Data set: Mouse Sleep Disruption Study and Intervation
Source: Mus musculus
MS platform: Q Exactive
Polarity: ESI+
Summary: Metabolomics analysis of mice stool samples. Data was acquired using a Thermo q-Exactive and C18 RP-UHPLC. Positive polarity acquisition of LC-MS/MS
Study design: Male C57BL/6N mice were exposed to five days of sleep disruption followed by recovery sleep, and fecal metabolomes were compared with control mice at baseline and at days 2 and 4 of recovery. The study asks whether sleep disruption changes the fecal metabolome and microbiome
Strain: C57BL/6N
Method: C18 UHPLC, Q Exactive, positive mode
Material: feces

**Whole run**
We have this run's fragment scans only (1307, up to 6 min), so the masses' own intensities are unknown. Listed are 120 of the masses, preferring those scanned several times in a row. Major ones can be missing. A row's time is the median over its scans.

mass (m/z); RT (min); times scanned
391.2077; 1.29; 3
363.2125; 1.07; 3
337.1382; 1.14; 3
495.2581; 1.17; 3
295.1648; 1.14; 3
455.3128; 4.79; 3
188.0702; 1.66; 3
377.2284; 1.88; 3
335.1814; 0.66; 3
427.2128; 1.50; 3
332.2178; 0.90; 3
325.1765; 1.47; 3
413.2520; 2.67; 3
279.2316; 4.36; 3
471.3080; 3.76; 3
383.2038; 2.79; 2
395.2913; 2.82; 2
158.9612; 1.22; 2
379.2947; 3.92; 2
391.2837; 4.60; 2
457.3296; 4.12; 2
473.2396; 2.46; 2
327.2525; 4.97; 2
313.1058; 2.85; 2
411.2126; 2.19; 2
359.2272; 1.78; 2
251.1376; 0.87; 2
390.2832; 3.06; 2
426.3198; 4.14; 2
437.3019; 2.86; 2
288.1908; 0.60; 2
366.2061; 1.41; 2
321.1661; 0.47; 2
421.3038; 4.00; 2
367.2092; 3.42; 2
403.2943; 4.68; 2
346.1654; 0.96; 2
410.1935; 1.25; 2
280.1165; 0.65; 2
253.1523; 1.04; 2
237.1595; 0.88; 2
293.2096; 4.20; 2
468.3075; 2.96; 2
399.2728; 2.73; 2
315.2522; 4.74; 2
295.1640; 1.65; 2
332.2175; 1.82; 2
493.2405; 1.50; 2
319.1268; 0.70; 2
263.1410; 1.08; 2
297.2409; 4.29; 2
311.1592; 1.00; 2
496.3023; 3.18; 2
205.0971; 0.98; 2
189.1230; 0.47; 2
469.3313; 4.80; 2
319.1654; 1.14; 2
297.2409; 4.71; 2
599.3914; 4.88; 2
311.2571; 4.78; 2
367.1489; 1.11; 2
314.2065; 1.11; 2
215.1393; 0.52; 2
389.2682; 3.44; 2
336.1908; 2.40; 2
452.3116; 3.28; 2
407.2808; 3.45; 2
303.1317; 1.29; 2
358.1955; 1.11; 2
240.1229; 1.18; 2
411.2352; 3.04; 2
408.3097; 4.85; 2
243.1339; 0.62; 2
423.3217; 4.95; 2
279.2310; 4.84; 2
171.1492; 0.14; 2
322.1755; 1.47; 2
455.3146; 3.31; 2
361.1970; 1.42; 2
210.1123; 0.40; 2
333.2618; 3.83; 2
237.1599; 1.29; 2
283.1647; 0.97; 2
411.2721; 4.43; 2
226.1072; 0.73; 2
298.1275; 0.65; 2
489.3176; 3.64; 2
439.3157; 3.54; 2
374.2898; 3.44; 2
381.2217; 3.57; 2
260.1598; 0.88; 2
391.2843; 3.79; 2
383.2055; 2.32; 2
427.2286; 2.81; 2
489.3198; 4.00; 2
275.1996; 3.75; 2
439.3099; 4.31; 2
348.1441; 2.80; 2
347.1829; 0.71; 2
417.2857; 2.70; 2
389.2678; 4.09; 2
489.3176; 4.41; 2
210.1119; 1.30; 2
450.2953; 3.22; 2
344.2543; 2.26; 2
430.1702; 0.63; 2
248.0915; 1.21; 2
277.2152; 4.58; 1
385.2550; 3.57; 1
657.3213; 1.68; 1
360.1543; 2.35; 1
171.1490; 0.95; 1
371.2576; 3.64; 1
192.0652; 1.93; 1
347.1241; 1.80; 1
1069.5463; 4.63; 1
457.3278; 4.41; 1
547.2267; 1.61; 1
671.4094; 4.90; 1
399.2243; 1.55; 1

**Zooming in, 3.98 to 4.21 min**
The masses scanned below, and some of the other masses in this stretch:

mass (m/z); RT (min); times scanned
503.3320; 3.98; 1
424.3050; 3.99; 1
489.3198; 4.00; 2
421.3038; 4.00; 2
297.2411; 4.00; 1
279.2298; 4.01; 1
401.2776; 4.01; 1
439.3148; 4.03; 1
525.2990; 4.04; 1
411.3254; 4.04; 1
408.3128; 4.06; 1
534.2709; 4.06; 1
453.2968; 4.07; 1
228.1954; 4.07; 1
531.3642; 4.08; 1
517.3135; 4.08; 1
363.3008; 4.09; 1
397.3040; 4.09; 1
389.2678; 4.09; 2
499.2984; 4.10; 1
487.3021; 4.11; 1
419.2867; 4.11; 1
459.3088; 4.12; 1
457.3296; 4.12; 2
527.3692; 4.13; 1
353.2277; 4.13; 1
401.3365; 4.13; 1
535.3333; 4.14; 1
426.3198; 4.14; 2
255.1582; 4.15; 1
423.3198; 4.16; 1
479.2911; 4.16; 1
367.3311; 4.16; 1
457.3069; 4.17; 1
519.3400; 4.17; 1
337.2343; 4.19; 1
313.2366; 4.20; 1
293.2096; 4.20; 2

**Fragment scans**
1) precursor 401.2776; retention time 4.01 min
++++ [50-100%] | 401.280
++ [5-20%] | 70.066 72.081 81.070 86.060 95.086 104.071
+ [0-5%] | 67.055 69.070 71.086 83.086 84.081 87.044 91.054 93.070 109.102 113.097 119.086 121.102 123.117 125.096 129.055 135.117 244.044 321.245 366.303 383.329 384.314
Ion formula probably C22H38N2NaO3+. This ion alone may not settle the call.
Assigned peaks: 67.055 C5H7+; 69.070 C5H9+; 70.066 C4H8N+; 71.086 C5H11+; 72.081 C4H10N+; 81.070 C6H9+; 83.086 C6H11+; 84.081 C5H10N+; 86.060 C4H8NO+; 87.044 C4H7O2+; 91.054 C7H7+; 93.070 C7H9+; 95.086 C7H11+; 104.071 C4H10NO2+; 109.102 C8H13+; 113.097 C7H13O+; 119.086 C9H11+; 121.102 C9H13+; 123.117 C9H15+; 125.096 C8H13O+; 129.055 C6H9O3+; 135.117 C10H15+; 401.280 C22H38N2NaO3+ precursor

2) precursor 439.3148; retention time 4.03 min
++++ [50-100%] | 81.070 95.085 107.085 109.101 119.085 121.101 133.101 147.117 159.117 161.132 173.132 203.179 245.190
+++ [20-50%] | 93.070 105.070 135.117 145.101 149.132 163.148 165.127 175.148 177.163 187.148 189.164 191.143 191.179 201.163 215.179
Ion formula probably C24H43N2O5+. This ion alone may not settle the call.
Assigned peaks: 81.070 C6H9+; 93.070 C7H9+; 95.085 C7H11+; 105.070 C8H9+; 107.085 C8H11+; 109.101 C8H13+; 119.085 C9H11+; 121.101 C9H13+; 133.101 C10H13+; 135.117 C10H15+; 145.101 C11H13+; 147.117 C11H15+; 149.132 C11H17+; 159.117 C12H15+; 161.132 C12H17+; 163.148 C12H19+; 165.127 C11H17O+; 173.132 C13H17+; 175.148 C13H19+; 177.163 C13H21+; 187.148 C14H19+; 189.164 C14H21+; 191.143 C13H19O+; 191.179 C14H23+; 201.163 C15H21+; 203.179 C15H23+; 215.179 C16H23+; 245.190 C17H25O+

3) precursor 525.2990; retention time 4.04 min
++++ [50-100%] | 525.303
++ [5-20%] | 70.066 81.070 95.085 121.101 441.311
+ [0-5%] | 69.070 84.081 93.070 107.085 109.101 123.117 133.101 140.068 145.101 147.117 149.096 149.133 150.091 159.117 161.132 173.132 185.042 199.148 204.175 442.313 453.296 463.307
Fragments with one fitting formula: 173.132 C13H17+, 161.132 C12H17+, 159.117 C12H15+, 149.133 C11H17+, 147.117 C11H15+, 145.101 C11H13+, 133.101 C10H13+, 123.117 C9H15+, 121.101 C9H13+, 109.101 C8H13+, 107.085 C8H11+, 95.085 C7H11+, 93.070 C7H9+, 84.081 C5H10N+, 81.070 C6H9+, 70.066 C4H8N+, 69.070 C5H9+. Commonly read as 84.081 (lysine or pipecolate immonium), 70.066 (proline immonium), though other structures fit. Formula candidates: C27H45N2O6S+, score 0.23. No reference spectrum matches.

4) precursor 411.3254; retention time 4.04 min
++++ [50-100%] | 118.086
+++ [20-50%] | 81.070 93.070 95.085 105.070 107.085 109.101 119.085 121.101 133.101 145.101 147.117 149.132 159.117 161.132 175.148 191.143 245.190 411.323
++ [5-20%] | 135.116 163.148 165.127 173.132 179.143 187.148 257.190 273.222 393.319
Ion formula C28H43O2+; adduct and structure open.
Assigned peaks: 81.070 C6H9+; 93.070 C7H9+; 95.085 C7H11+; 105.070 C8H9+; 107.085 C8H11+; 109.101 C8H13+; 119.085 C9H11+; 121.101 C9H13+; 133.101 C10H13+; 135.116 C10H15+; 145.101 C11H13+; 147.117 C11H15+; 149.132 C11H17+; 159.117 C12H15+; 161.132 C12H17+; 163.148 C12H19+; 165.127 C11H17O+; 173.132 C13H17+; 175.148 C13H19+; 179.143 C12H19O+; 187.148 C14H19+; 191.143 C13H19O+; 245.190 C17H25O+; 257.190 C18H25O+; 273.222 C19H29O+; 411.323 C28H43O2+ precursor

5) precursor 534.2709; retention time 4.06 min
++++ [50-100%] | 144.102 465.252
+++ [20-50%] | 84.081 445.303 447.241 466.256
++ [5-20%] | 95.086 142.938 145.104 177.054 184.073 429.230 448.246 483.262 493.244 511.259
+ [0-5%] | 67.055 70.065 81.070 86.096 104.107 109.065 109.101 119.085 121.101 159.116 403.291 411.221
Fragments with one fitting formula: 95.086 C7H11+, 84.081 C5H10N+. Commonly read as 84.081 (lysine or pipecolate immonium), though other structures fit. Formula candidates: C25H44NO9S+, score 0.13. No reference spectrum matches.

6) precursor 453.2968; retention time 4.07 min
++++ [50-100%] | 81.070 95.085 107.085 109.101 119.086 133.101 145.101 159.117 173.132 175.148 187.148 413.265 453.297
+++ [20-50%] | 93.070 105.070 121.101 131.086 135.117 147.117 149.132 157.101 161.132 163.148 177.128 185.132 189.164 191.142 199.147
Fragments with one fitting formula: 173.132 C13H17+, 163.148 C12H19+, 161.132 C12H17+, 159.117 C12H15+, 157.101 C12H13+, 149.132 C11H17+, 147.117 C11H15+, 145.101 C11H13+, 135.117 C10H15+, 133.101 C10H13+, 131.086 C10H11+, 121.101 C9H13+, 119.086 C9H11+, 109.101 C8H13+, 107.085 C8H11+, 105.070 C8H9+, 95.085 C7H11+, 93.070 C7H9+, 81.070 C6H9+. Formula candidates: C24H41N2O6+, score 0.26. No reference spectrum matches.

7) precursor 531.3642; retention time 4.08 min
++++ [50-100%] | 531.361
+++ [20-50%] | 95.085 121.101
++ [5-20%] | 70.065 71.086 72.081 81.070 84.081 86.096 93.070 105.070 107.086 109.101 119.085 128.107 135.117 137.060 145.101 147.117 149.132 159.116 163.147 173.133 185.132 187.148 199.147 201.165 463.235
Fragments with one fitting formula: 173.133 C13H17+, 159.116 C12H15+, 147.117 C11H15+, 145.101 C11H13+, 135.117 C10H15+, 121.101 C9H13+, 119.085 C9H11+, 109.101 C8H13+, 107.086 C8H11+, 105.070 C8H9+, 95.085 C7H11+, 93.070 C7H9+, 86.096 C5H12N+, 84.081 C5H10N+, 81.070 C6H9+, 72.081 C4H10N+, 71.086 C5H11+, 70.065 C4H8N+. Commonly read as 86.096 (leucine or isoleucine immonium), 84.081 (lysine or pipecolate immonium), 70.065 (proline immonium), though other structures fit. Formula candidates: C27H51N2O8+, score 0.08. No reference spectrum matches.

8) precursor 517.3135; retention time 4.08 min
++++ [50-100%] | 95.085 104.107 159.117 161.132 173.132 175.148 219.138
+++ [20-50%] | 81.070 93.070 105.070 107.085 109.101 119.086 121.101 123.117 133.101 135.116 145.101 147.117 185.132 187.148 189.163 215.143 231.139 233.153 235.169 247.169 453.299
Losses from the precursor: CH2O2 + H2O to 453.299. Fragments with one fitting formula: 173.132 C13H17+, 161.132 C12H17+, 159.117 C12H15+, 147.117 C11H15+, 145.101 C11H13+, 135.116 C10H15+, 133.101 C10H13+, 123.117 C9H15+, 121.101 C9H13+, 119.086 C9H11+, 109.101 C8H13+, 107.085 C8H11+, 105.070 C8H9+, 104.107 C5H14NO+, 95.085 C7H11+, 93.070 C7H9+, 81.070 C6H9+. Commonly read as 104.107 (choline), though other structures fit. Formula candidates: C25H45N2O9+, score 0.13. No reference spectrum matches.

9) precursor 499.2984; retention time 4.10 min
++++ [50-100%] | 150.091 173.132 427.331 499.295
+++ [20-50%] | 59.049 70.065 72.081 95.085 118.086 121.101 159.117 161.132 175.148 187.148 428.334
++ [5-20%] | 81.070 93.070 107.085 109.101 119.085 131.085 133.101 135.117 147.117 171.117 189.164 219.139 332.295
Fragments with one fitting formula: 173.132 C13H17+, 171.117 C13H15+, 161.132 C12H17+, 159.117 C12H15+, 147.117 C11H15+, 135.117 C10H15+, 133.101 C10H13+, 131.085 C10H11+, 121.101 C9H13+, 119.085 C9H11+, 118.086 C5H12NO2+, 109.101 C8H13+, 107.085 C8H11+, 95.085 C7H11+, 93.070 C7H9+, 81.070 C6H9+, 72.081 C4H10N+, 70.065 C4H8N+, 59.049 C3H7O+. Commonly read as 70.065 (proline immonium), though other structures fit. Formula candidates: C29H43N2O3S+, score 0.19. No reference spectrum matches.

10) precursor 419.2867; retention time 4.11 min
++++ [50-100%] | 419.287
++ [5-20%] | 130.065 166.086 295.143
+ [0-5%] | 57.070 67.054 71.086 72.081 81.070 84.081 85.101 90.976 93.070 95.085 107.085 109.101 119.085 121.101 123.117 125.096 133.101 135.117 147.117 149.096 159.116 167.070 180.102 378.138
Ion formula C22H40N2NaO4+; adduct and structure open. This ion alone may not settle the call.
Assigned peaks: 57.070 C4H9+; 67.054 C5H7+; 71.086 C5H11+; 72.081 C4H10N+; 81.070 C6H9+; 84.081 C5H10N+; 85.101 C6H13+; 93.070 C7H9+; 95.085 C7H11+; 107.085 C8H11+; 109.101 C8H13+; 119.085 C9H11+; 121.101 C9H13+; 123.117 C9H15+; 125.096 C8H13O+; 130.065 C9H8N+; 133.101 C10H13+; 135.117 C10H15+; 147.117 C11H15+; 149.096 C10H13O+; 159.116 C12H15+; 166.086 C9H12NO2+; 167.070 C9H11O3+; 180.102 C10H14NO2+; 419.287 C22H40N2NaO4+ precursor

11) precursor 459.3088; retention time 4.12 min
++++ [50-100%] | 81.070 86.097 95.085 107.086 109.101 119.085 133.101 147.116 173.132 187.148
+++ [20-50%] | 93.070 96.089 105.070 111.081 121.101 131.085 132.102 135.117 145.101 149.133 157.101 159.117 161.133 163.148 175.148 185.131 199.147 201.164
Fragments with one fitting formula: 173.132 C13H17+, 163.148 C12H19+, 161.133 C12H17+, 159.117 C12H15+, 157.101 C12H13+, 149.133 C11H17+, 147.116 C11H15+, 145.101 C11H13+, 135.117 C10H15+, 133.101 C10H13+, 131.085 C10H11+, 121.101 C9H13+, 119.085 C9H11+, 109.101 C8H13+, 107.086 C8H11+, 105.070 C8H9+, 95.085 C7H11+, 93.070 C7H9+, 86.097 C5H12N+, 81.070 C6H9+. Commonly read as 86.097 (leucine or isoleucine immonium), though other structures fit. Formula candidates: C23H43N2O7+, score 0.13. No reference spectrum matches.

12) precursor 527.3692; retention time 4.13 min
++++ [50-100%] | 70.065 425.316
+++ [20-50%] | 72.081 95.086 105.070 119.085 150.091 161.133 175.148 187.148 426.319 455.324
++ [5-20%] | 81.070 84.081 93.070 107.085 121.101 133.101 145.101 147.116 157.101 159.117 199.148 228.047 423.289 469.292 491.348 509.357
Losses from the precursor: H2O to 509.357, 2 H2O to 491.348. Formula candidates: C28H51N2O7+, score 0.53. If right, neutral C28H50N2O7, [M+H]+. Assuming C28H51N2O7+: assigned ions: 509.357 C28H49N2O6+, 491.348 C28H47N2O5+, 469.292 C24H41N2O7+, 455.324 C28H43N2O3+, 425.316 C27H41N2O2+, 199.148 C15H19+, 187.148 C14H19+, 175.148 C13H19+, 161.133 C12H17+, 159.117 C12H15+, 157.101 C12H13+, 150.091 C9H12NO+, 147.116 C11H15+, 145.101 C11H13+, 133.101 C10H13+, 121.101 C9H13+, 119.085 C9H11+, 107.085 C8H11+, 105.070 C8H9+, 95.086 C7H11+, 93.070 C7H9+, 84.081 C5H10N+, 81.070 C6H9+, 72.081 C4H10N+, 70.065 C4H8N+. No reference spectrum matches.

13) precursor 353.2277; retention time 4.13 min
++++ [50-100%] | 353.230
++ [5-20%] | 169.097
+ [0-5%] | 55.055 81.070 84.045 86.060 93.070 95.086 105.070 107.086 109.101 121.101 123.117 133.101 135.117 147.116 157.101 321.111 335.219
Ion formula probably C18H34NaO5+. A better scan would help confirm this.

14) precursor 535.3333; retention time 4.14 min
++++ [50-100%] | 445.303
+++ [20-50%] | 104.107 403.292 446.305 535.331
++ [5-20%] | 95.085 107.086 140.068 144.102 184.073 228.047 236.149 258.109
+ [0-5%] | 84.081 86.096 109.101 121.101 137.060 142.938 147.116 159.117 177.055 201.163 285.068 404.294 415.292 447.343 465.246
Losses from the precursor: C5H8O4 to 403.292. Fragments with one fitting formula: 107.086 C8H11+, 104.107 C5H14NO+, 95.085 C7H11+. Commonly read as 104.107 (choline), though other structures fit. No confident formula. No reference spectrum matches.

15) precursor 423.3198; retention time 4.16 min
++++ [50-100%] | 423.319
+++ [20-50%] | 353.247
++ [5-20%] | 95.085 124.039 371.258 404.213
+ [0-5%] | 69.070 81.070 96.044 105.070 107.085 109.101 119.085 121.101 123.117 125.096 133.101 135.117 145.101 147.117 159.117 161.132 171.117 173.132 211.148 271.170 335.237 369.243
Ion C24H43N2O4+, likely [M+H]+ of C24H42N2O4; structure open. A better scan would help confirm this.
Assigned peaks: 69.070 C5H9+; 81.070 C6H9+; 95.085 C7H11+; 96.044 C5H6NO+; 105.070 C8H9+; 107.085 C8H11+; 109.101 C8H13+; 119.085 C9H11+; 121.101 C9H13+; 123.117 C9H15+; 124.039 C6H6NO2+; 125.096 C8H13O+; 133.101 C10H13+; 135.117 C10H15+; 145.101 C11H13+; 147.117 C11H15+; 159.117 C12H15+; 161.132 C12H17+; 171.117 C13H15+; 173.132 C13H17+; 211.148 C16H19+; 423.319 C24H43N2O4+ precursor

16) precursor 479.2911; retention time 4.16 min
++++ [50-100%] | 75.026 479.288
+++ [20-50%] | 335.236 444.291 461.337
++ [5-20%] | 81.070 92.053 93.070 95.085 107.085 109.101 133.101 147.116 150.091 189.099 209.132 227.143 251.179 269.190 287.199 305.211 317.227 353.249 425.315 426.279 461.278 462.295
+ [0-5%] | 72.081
Fragments with one fitting formula: 147.116 C11H15+, 133.101 C10H13+, 109.101 C8H13+, 107.085 C8H11+, 95.085 C7H11+, 93.070 C7H9+, 81.070 C6H9+, 72.081 C4H10N+. No confident formula. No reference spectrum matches.

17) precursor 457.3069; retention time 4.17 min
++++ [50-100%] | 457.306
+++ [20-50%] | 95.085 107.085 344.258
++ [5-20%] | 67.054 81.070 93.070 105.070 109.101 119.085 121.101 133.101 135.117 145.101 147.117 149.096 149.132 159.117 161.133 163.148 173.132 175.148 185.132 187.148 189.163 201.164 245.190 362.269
Fragments with one fitting formula: 173.132 C13H17+, 163.148 C12H19+, 161.133 C12H17+, 159.117 C12H15+, 149.132 C11H17+, 147.117 C11H15+, 145.101 C11H13+, 135.117 C10H15+, 133.101 C10H13+, 121.101 C9H13+, 119.085 C9H11+, 109.101 C8H13+, 107.085 C8H11+, 105.070 C8H9+, 95.085 C7H11+, 93.070 C7H9+, 81.070 C6H9+, 67.054 C5H7+. Formula candidates: C27H41N2O4+, score 0.10. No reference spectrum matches.

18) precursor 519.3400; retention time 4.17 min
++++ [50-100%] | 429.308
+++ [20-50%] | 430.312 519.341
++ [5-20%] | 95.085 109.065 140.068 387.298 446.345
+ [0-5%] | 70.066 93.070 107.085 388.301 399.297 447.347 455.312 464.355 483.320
Losses from the precursor: C5H8O4 to 387.298. Fragments with one fitting formula: 95.085 C7H11+. No confident formula. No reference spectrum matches.

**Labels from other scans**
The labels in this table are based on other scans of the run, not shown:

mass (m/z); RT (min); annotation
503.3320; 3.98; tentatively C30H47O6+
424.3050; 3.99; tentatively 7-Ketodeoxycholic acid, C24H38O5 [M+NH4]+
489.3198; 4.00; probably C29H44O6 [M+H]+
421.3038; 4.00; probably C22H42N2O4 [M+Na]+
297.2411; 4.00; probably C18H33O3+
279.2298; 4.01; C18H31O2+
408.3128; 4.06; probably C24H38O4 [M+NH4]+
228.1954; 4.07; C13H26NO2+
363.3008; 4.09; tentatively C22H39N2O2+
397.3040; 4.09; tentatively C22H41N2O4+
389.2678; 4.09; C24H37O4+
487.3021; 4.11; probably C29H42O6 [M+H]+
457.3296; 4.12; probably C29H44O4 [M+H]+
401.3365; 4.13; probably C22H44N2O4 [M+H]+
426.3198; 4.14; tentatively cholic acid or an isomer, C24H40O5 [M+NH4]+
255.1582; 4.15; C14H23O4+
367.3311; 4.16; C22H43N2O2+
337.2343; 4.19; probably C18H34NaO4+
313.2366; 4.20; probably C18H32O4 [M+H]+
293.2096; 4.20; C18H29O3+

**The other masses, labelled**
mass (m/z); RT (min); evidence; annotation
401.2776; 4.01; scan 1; tentatively C22H38N2NaO3+
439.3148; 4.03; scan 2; tentatively C24H43N2O5+
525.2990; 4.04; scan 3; no label
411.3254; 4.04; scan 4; C28H43O2+
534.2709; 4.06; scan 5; no label
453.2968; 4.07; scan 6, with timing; probably [M+H-2H2O]+ of the molecule that gives 489.3198 (C29H44O6)
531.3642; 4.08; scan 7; no label
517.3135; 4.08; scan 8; no label
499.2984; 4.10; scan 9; no label
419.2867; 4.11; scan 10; probably C22H40N2NaO4+
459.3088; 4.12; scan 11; no label
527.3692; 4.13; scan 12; no label
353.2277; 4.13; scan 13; tentatively C18H34NaO5+
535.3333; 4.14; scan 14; no label
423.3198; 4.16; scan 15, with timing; probably C24H42N2O4 [M+H]+, though it may just be [M+Na]+ of the molecule that gives 401.3365 (C22H44N2O4)
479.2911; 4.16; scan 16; no label
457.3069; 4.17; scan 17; no label
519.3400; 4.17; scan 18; no label

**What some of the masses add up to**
- At 4.00 min, 2 masses probably come from one molecule, C29H44O6: 489.3198 [M+H]+ and 453.2968 [M+H-2H2O]+.